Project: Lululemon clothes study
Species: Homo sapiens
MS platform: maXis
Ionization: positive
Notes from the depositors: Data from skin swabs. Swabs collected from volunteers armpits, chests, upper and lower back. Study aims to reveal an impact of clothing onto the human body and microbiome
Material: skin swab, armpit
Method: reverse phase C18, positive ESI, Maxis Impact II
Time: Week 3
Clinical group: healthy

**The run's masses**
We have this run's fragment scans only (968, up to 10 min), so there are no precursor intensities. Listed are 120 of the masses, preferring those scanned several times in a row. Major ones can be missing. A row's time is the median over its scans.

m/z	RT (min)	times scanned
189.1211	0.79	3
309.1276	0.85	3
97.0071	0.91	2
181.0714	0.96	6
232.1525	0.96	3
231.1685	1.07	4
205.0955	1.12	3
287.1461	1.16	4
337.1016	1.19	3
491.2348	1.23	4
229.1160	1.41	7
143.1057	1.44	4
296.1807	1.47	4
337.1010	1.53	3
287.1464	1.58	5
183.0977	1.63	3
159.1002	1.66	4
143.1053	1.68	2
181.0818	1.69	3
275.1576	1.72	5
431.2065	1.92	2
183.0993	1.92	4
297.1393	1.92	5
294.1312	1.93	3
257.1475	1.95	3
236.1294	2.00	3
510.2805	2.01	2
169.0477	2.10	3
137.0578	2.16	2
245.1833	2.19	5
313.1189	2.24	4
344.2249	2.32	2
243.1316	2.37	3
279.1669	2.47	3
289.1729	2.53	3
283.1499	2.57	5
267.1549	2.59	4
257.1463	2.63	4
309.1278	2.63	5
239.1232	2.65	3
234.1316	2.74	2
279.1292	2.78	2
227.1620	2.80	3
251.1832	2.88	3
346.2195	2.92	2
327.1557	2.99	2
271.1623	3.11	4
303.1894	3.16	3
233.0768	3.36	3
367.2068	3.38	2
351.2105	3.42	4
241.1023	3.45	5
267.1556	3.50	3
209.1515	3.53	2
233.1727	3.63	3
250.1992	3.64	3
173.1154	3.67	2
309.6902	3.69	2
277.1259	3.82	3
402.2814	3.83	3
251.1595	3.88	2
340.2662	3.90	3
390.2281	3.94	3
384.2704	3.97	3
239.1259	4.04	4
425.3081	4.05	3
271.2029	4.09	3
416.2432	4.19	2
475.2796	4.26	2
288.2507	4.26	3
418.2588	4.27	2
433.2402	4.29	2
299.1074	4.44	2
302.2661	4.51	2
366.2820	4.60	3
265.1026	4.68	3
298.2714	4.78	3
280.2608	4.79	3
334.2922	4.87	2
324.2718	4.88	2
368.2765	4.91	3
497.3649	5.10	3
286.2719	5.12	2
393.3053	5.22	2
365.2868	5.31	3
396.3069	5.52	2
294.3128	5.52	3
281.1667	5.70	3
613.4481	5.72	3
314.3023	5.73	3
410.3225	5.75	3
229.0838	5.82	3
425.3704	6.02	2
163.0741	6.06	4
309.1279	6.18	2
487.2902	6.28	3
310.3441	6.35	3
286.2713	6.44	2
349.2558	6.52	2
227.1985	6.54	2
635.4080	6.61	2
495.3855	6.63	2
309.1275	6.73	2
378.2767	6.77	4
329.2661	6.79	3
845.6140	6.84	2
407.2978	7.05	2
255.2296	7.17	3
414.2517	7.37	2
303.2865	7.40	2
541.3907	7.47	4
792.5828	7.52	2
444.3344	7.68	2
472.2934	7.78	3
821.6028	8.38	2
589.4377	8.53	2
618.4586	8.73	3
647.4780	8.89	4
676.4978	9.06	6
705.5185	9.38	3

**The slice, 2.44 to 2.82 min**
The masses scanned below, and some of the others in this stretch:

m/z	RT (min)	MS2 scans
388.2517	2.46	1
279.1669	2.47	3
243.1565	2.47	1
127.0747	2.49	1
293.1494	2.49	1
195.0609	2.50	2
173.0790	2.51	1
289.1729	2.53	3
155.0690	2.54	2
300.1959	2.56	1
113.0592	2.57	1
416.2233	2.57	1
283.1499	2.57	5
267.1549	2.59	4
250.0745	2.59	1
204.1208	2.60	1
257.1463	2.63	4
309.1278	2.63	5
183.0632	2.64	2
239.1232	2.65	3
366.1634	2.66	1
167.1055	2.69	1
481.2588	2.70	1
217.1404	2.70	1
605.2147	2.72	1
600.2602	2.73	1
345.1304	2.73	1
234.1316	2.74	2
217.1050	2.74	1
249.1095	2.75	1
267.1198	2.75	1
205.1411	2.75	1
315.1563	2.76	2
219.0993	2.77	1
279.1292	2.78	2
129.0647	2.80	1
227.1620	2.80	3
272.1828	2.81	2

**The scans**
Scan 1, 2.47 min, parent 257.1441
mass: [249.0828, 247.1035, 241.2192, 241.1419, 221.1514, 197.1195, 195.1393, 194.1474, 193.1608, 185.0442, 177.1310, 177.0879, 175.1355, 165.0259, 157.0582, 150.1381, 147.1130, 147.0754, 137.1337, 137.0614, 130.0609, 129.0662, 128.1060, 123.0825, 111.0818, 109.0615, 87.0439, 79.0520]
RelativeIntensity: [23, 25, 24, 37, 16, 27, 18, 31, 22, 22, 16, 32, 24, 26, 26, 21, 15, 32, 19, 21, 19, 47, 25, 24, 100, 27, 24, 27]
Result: Low-mass fragments fit 137.1337 C10H17+, 87.0439 C4H7O2+. No formula scored well. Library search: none.

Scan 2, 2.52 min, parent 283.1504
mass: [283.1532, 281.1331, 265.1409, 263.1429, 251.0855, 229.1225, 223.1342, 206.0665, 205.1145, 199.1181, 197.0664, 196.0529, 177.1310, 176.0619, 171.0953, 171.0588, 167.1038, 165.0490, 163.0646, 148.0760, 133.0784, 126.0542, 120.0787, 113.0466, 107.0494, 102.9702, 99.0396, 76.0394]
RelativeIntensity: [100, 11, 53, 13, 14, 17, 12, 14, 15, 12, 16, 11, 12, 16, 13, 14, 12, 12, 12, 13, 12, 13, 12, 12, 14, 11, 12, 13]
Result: Ion formula probably C15H23O5+. This scan alone may not settle the call. Much of the strong signal is not assigned to this ion.

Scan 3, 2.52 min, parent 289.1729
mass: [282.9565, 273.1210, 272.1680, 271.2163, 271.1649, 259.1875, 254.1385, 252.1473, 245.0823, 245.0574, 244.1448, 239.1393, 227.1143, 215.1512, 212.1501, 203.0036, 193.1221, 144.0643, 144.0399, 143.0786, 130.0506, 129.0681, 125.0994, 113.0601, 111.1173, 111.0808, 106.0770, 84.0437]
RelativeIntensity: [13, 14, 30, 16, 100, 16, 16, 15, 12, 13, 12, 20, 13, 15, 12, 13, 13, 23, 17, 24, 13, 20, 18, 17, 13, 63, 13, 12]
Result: Ion formula probably C13H25N2O5+. This scan alone may not settle the call.
Annotated peaks: 84.0437 C4H6NO+; 111.0808 C7H11O+ (C6H14N2O4 lost); 111.1173 C8H15+ (C5H10N2O5 lost); 113.0601 C6H9O2+ (C7H16N2O3 lost); 129.0681 C10H9+; 130.0506 C5H8NO3+ (C8H17NO2 lost); 144.0643 C6H10NO3+ (C7H15NO2 lost); 193.1221 C12H17O2+; 239.1393 C12H19N2O3+; 254.1385 C13H20NO4+ (H2O + NH3 lost); 271.1649 C13H23N2O4+ (H2O lost)

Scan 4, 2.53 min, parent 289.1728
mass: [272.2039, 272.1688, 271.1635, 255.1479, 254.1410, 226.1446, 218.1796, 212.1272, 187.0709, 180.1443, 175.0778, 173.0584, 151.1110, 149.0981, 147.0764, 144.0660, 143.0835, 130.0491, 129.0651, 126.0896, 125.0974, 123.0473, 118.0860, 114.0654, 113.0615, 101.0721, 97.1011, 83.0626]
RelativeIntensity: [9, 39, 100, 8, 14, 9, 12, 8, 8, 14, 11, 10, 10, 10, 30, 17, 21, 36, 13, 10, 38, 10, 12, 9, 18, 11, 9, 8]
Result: Ion formula probably C13H25N2O5+. This scan alone may not settle the call.
Annotated peaks: 97.1011 C7H13+ (C6H12N2O5 lost); 101.0721 C4H9N2O+ (C9H16O4 lost); 113.0615 C6H9O2+ (C7H16N2O3 lost); 118.0860 C5H12NO2+ (C8H13NO3 lost); 125.0974 C8H13O+ (C5H12N2O4 lost); 126.0896 C7H12NO+ (C6H13NO4 lost); 129.0651 C5H9N2O2+ (C8H16O3 lost); 130.0491 C5H8NO3+ (C8H17NO2 lost); 144.0660 C6H10NO3+ (C7H15NO2 lost); 147.0764 C5H11N2O3+ (C8H14O2 lost); 151.1110 C10H15O+ (C3H10N2O4 lost); 187.0709 C7H11N2O4+ (C6H14O lost); 212.1272 C11H18NO3+ (C2H7NO2 lost); 226.1446 C12H20NO3+ (CH5NO2 lost); 254.1410 C13H20NO4+ (H2O + NH3 lost); 271.1635 C13H23N2O4+ (H2O lost)
Chance of each structure for C13H24N2O5 [M+H]+: CCCCC(C)(O)CC(=O)NC(CCC(N)=O)C(=O)O: 6%; 5-amino-2-(3-hydroxyoctanoylamino)-5-oxopentanoic acid, CCCCCC(O)CC(=O)NC(CCC(N)=O)C(=O)O (in silico): 4%; something else: 90%

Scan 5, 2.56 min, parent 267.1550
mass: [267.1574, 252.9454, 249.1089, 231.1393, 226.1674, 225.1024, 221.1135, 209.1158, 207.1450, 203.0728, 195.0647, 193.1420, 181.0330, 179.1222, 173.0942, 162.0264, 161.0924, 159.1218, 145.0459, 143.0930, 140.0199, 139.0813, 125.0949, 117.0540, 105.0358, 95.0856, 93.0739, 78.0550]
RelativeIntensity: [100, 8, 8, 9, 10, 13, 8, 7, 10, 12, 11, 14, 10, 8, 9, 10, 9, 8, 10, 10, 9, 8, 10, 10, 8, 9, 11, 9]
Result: Ion formula probably C13H24NaO4+. This scan alone may not settle the call.

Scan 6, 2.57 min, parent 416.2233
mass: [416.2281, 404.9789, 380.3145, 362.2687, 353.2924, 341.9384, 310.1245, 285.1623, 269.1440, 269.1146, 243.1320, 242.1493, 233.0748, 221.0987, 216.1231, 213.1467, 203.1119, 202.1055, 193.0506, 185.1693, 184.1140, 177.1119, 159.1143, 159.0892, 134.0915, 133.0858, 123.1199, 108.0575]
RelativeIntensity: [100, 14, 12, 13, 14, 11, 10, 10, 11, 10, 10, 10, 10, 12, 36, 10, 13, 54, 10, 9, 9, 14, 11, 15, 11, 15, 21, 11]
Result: C20H34NO8+; most likely C20H33NO8 as [M+H]+. No structure assigned. This scan alone may not settle the call.
Annotated peaks: 133.0858 C6H13O3+; 177.1119 C8H17O4+; 184.1140 C13H14N+; 193.0506 C10H9O4+; 202.1055 C9H16NO4+; 213.1467 C12H21O3+; 216.1231 C10H18NO4+; 221.0987 C16H13O+; 269.1146 C17H17O3+; 416.2281 precursor
Chance of each structure for C20H33NO8 [M+H]+: COC(=O)CCC(=O)OCCN1C(C)(C)CC(OC(=O)CCC(=O)O)CC1(C)C (in silico): 14%; something else: 86%

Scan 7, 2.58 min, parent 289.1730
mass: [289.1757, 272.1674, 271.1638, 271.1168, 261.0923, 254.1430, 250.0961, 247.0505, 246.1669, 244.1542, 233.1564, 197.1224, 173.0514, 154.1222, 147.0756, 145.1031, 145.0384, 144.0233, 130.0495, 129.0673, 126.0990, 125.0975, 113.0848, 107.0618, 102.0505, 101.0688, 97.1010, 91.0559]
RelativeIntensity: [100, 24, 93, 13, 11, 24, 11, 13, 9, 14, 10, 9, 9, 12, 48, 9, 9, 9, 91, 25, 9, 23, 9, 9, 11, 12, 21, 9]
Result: C13H25N2O5+; most likely C13H24N2O5 as [M+H]+. No structure assigned. Class: Carboxylic acids and derivatives. This scan alone may not settle the call.
Annotated peaks: 91.0559 C7H7+; 97.1010 C7H13+ (C6H12N2O5 lost); 107.0618 C6H7N2+; 125.0975 C8H13O+ (C5H12N2O4 lost); 129.0673 C5H9N2O2+ (C8H16O3 lost); 130.0495 C5H8NO3+ (C8H17NO2 lost); 145.0384 C8H5N2O+; 145.1031 C11H13+; 147.0756 C5H11N2O3+ (C8H14O2 lost); 154.1222 C9H16NO+ (C4H9NO4 lost); 244.1542 C12H22NO4+ (CH3NO lost); 271.1638 C13H23N2O4+ (H2O lost); 289.1757 precursor
Chance of each structure for C13H24N2O5 [M+H]+: 5-amino-2-(3-hydroxyoctanoylamino)-5-oxopentanoic acid, CCCCCC(O)CC(=O)NC(CCC(N)=O)C(=O)O (in silico): 14%; CCCCC(C)(O)CC(=O)NC(CCC(N)=O)C(=O)O: 5%; something else: 81%

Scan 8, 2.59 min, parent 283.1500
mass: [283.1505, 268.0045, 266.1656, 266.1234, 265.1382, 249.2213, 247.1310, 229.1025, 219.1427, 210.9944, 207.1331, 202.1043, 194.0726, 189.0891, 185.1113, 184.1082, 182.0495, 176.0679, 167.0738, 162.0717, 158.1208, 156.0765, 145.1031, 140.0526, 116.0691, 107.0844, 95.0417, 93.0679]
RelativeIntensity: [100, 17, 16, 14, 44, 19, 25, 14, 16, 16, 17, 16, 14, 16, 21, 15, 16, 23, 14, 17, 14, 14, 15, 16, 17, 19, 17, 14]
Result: Losses from the precursor: NH3 to 266.1234, H2O to 265.1382, 2 H2O to 247.1310. Low-mass fragments fit 116.0691 C5H10NO2+. No formula scored well. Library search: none.

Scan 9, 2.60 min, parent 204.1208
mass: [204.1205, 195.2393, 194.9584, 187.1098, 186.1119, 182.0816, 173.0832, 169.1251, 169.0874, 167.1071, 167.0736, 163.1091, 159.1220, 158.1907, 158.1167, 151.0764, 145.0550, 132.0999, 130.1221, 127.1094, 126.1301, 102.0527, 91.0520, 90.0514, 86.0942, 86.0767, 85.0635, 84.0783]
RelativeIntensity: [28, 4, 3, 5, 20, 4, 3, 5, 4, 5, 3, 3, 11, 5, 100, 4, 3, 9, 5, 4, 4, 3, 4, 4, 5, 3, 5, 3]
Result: Ion formula probably C9H18NO4+. Class: Carboxylic acids and derivatives.
Annotated peaks: 85.0635 C5H9O+ (C4H9NO3 lost); 130.1221 C7H16NO+ (C2H2O3 lost); 151.0764 C9H11O2+ (2 H2O + NH3 lost); 158.1167 C8H16NO2+ (CH2O2 lost); 186.1119 C9H16NO3+ (H2O lost)

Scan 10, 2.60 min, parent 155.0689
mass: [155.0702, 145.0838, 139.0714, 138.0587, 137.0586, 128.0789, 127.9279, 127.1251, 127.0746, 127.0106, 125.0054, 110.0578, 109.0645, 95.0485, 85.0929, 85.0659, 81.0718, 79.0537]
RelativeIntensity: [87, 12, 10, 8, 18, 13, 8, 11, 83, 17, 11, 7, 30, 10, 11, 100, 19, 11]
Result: Composition C8H11O3+; not identified further.
Annotated peaks: 79.0537 C6H7+ (C2H4O3 lost); 81.0718 C6H9+ (C2H2O3 lost); 85.0659 C5H9O+ (C3H2O2 lost); 95.0485 C6H7O+ (C2H4O2 lost); 109.0645 C7H9O+ (CH2O2 lost); 127.0746 C7H11O2+ (CO lost); 137.0586 C8H9O2+ (H2O lost); 155.0702 precursor

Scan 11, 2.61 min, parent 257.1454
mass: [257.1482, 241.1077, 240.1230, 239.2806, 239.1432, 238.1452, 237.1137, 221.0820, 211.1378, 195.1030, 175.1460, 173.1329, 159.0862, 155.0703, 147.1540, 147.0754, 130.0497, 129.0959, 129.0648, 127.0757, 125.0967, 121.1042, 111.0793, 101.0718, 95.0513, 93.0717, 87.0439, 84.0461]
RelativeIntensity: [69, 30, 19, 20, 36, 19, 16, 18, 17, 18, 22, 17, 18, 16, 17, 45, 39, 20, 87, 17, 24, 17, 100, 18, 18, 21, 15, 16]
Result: Low-mass fragments fit 101.0718 C4H9N2O+, 93.0717 C7H9+, 87.0439 C4H7O2+, 84.0461 C4H6NO+. Possible markers: 84.0461 (glutamate or glutamine fragment). No formula scored well. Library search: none.

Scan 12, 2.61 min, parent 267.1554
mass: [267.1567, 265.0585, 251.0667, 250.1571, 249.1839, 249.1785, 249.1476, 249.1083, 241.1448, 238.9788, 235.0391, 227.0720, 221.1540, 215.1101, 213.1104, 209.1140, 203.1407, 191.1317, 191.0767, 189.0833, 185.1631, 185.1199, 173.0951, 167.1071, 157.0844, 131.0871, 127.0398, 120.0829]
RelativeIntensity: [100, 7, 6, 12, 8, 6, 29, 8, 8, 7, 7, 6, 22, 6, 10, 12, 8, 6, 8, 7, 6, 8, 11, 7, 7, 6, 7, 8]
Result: Ion formula probably C15H23O4+. This scan alone may not settle the call.

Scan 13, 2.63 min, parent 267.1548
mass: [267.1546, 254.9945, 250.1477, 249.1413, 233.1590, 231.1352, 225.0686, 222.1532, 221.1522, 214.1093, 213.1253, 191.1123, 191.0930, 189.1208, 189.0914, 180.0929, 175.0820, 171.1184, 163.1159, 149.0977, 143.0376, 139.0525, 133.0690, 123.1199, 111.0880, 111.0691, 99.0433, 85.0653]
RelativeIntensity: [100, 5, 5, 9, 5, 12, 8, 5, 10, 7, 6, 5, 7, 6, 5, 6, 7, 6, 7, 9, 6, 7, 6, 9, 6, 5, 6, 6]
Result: Ion formula probably C13H24NaO4+. This scan alone may not settle the call.

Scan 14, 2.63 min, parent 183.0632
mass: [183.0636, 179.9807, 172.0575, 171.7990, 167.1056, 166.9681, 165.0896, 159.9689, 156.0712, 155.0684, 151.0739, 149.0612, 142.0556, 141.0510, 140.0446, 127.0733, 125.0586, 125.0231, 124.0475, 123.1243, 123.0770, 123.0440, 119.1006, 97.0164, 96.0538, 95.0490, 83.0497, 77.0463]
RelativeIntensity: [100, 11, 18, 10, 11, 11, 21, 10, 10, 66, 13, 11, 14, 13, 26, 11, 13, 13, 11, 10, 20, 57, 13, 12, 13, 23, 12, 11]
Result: Ion formula probably C9H11O4+.

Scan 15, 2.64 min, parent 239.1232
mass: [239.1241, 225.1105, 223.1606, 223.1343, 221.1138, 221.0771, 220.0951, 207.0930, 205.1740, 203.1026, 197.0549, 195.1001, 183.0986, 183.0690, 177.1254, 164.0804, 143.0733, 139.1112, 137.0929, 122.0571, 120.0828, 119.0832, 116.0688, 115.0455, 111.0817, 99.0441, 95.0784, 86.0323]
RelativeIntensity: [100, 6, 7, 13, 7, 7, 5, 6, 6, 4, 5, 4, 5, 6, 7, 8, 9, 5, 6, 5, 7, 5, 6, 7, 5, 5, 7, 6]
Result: Losses from the precursor: H2O to 221.1138, 2 H2O to 203.1026. Low-mass fragments fit 116.0688 C5H10NO2+. No formula scored well. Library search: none.

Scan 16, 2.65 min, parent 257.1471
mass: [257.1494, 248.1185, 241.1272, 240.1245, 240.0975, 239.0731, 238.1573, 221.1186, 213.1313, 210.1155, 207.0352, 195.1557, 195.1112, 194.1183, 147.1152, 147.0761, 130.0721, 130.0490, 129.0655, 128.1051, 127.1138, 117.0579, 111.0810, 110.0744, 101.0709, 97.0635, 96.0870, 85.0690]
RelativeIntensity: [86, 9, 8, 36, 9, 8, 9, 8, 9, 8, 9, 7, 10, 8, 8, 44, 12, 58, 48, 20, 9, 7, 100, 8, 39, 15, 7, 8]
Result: Ion formula probably C12H21N2O4+. Class: Carboxylic acids and derivatives.
Annotated peaks: 97.0635 C6H9O+ (C6H12N2O3 lost); 101.0709 C4H9N2O+ (C8H12O3 lost); 111.0810 C7H11O+ (C5H10N2O3 lost); 129.0655 C5H9N2O2+ (C7H12O2 lost); 130.0490 C5H8NO3+ (C7H13NO lost); 147.0761 C5H11N2O3+ (C7H10O lost); 147.1152 C11H15+ (CH6N2O4 lost); 194.1183 C11H16NO2+ (CH5NO2 lost); 195.1112 C10H15N2O2+ (C2H6O2 lost); 240.1245 C12H18NO4+ (NH3 lost); 257.1494 precursor

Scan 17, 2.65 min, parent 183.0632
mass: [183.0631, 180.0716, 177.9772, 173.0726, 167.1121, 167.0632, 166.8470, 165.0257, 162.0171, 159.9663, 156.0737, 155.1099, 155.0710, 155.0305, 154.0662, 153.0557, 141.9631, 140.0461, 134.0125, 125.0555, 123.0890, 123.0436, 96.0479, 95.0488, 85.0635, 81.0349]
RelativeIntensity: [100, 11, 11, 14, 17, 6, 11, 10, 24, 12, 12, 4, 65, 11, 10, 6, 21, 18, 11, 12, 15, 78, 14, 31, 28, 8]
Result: Ion formula probably C9H11O4+.
Annotated peaks: 81.0349 C5H5O+ (C4H6O3 lost); 85.0635 C5H9O+ (C4H2O3 lost); 95.0488 C6H7O+ (C3H4O3 lost); 123.0436 C7H7O2+ (C2H4O2 lost); 153.0557 C8H9O3+ (CH2O lost); 155.0710 C8H11O3+ (CO lost)
Chance of each structure for C9H10O4 [M+H]+: Syringaldehyde, COc1cc(C=O)cc(OC)c1O: 35%; something else: 65%

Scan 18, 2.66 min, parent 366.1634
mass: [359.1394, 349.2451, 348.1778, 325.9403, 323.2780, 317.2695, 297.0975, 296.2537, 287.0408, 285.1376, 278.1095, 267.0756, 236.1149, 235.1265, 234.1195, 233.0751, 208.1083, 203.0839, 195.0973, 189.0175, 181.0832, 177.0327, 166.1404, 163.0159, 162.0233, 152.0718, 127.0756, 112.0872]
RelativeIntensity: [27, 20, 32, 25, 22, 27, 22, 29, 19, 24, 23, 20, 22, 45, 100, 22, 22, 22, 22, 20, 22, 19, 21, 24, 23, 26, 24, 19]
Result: Losses from the precursor: C5H8O4 to 234.1195. No formula scored well. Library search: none.

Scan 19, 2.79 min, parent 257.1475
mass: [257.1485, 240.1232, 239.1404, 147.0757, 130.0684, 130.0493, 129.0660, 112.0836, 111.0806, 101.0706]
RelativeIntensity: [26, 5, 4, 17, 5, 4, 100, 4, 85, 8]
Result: C12H21N2O4+; most likely C12H20N2O4 as [M+H]+. No structure assigned. Class: Carboxylic acids and derivatives.
Annotated peaks: 101.0706 C4H9N2O+ (C8H12O3 lost); 111.0806 C7H11O+ (C5H10N2O3 lost); 129.0660 C5H9N2O2+ (C7H12O2 lost); 147.0757 C5H11N2O3+ (C7H10O lost); 239.1404 C12H19N2O3+ (H2O lost); 240.1232 C12H18NO4+ (NH3 lost); 257.1485 precursor

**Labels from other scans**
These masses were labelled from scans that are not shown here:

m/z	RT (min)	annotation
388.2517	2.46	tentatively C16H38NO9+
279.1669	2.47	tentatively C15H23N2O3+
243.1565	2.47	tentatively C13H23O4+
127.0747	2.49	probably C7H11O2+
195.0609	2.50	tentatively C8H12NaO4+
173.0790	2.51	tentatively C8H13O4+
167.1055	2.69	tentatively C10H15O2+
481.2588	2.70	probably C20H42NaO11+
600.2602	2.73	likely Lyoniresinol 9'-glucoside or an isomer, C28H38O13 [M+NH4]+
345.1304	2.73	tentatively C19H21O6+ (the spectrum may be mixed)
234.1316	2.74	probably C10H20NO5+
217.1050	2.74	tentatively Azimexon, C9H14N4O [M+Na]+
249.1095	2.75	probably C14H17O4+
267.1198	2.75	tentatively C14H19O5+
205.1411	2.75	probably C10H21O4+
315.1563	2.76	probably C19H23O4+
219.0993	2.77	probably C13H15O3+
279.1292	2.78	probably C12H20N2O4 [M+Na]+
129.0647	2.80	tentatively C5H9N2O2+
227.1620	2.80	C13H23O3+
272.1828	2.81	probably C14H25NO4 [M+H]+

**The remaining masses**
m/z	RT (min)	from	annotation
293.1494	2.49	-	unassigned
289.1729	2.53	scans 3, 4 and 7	probably C13H24N2O5 [M+H]+
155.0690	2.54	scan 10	C8H11O3+
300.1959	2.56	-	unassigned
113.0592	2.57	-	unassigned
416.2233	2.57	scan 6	probably C20H33NO8 [M+H]+
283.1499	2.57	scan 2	tentatively C15H23O5+ (the spectrum may be mixed)
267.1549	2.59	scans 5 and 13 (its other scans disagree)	tentatively C13H24NaO4+
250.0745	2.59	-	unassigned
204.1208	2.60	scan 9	tentatively C9H18NO4+
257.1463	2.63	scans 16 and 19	probably C12H20N2O4 [M+H]+
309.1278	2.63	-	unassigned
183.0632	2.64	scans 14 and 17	tentatively C9H11O4+
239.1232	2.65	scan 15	unassigned
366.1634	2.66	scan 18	unassigned
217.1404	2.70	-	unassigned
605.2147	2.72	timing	probably [M+Na]+ of the molecule that gives 600.2602 (likely Lyoniresinol 9'-glucoside or an isomer)

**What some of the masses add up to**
- At 2.73 min, 2 masses probably come from one molecule, likely Lyoniresinol 9'-glucoside or an isomer (C28H38O13): 600.2602 [M+NH4]+ and 605.2147 [M+Na]+.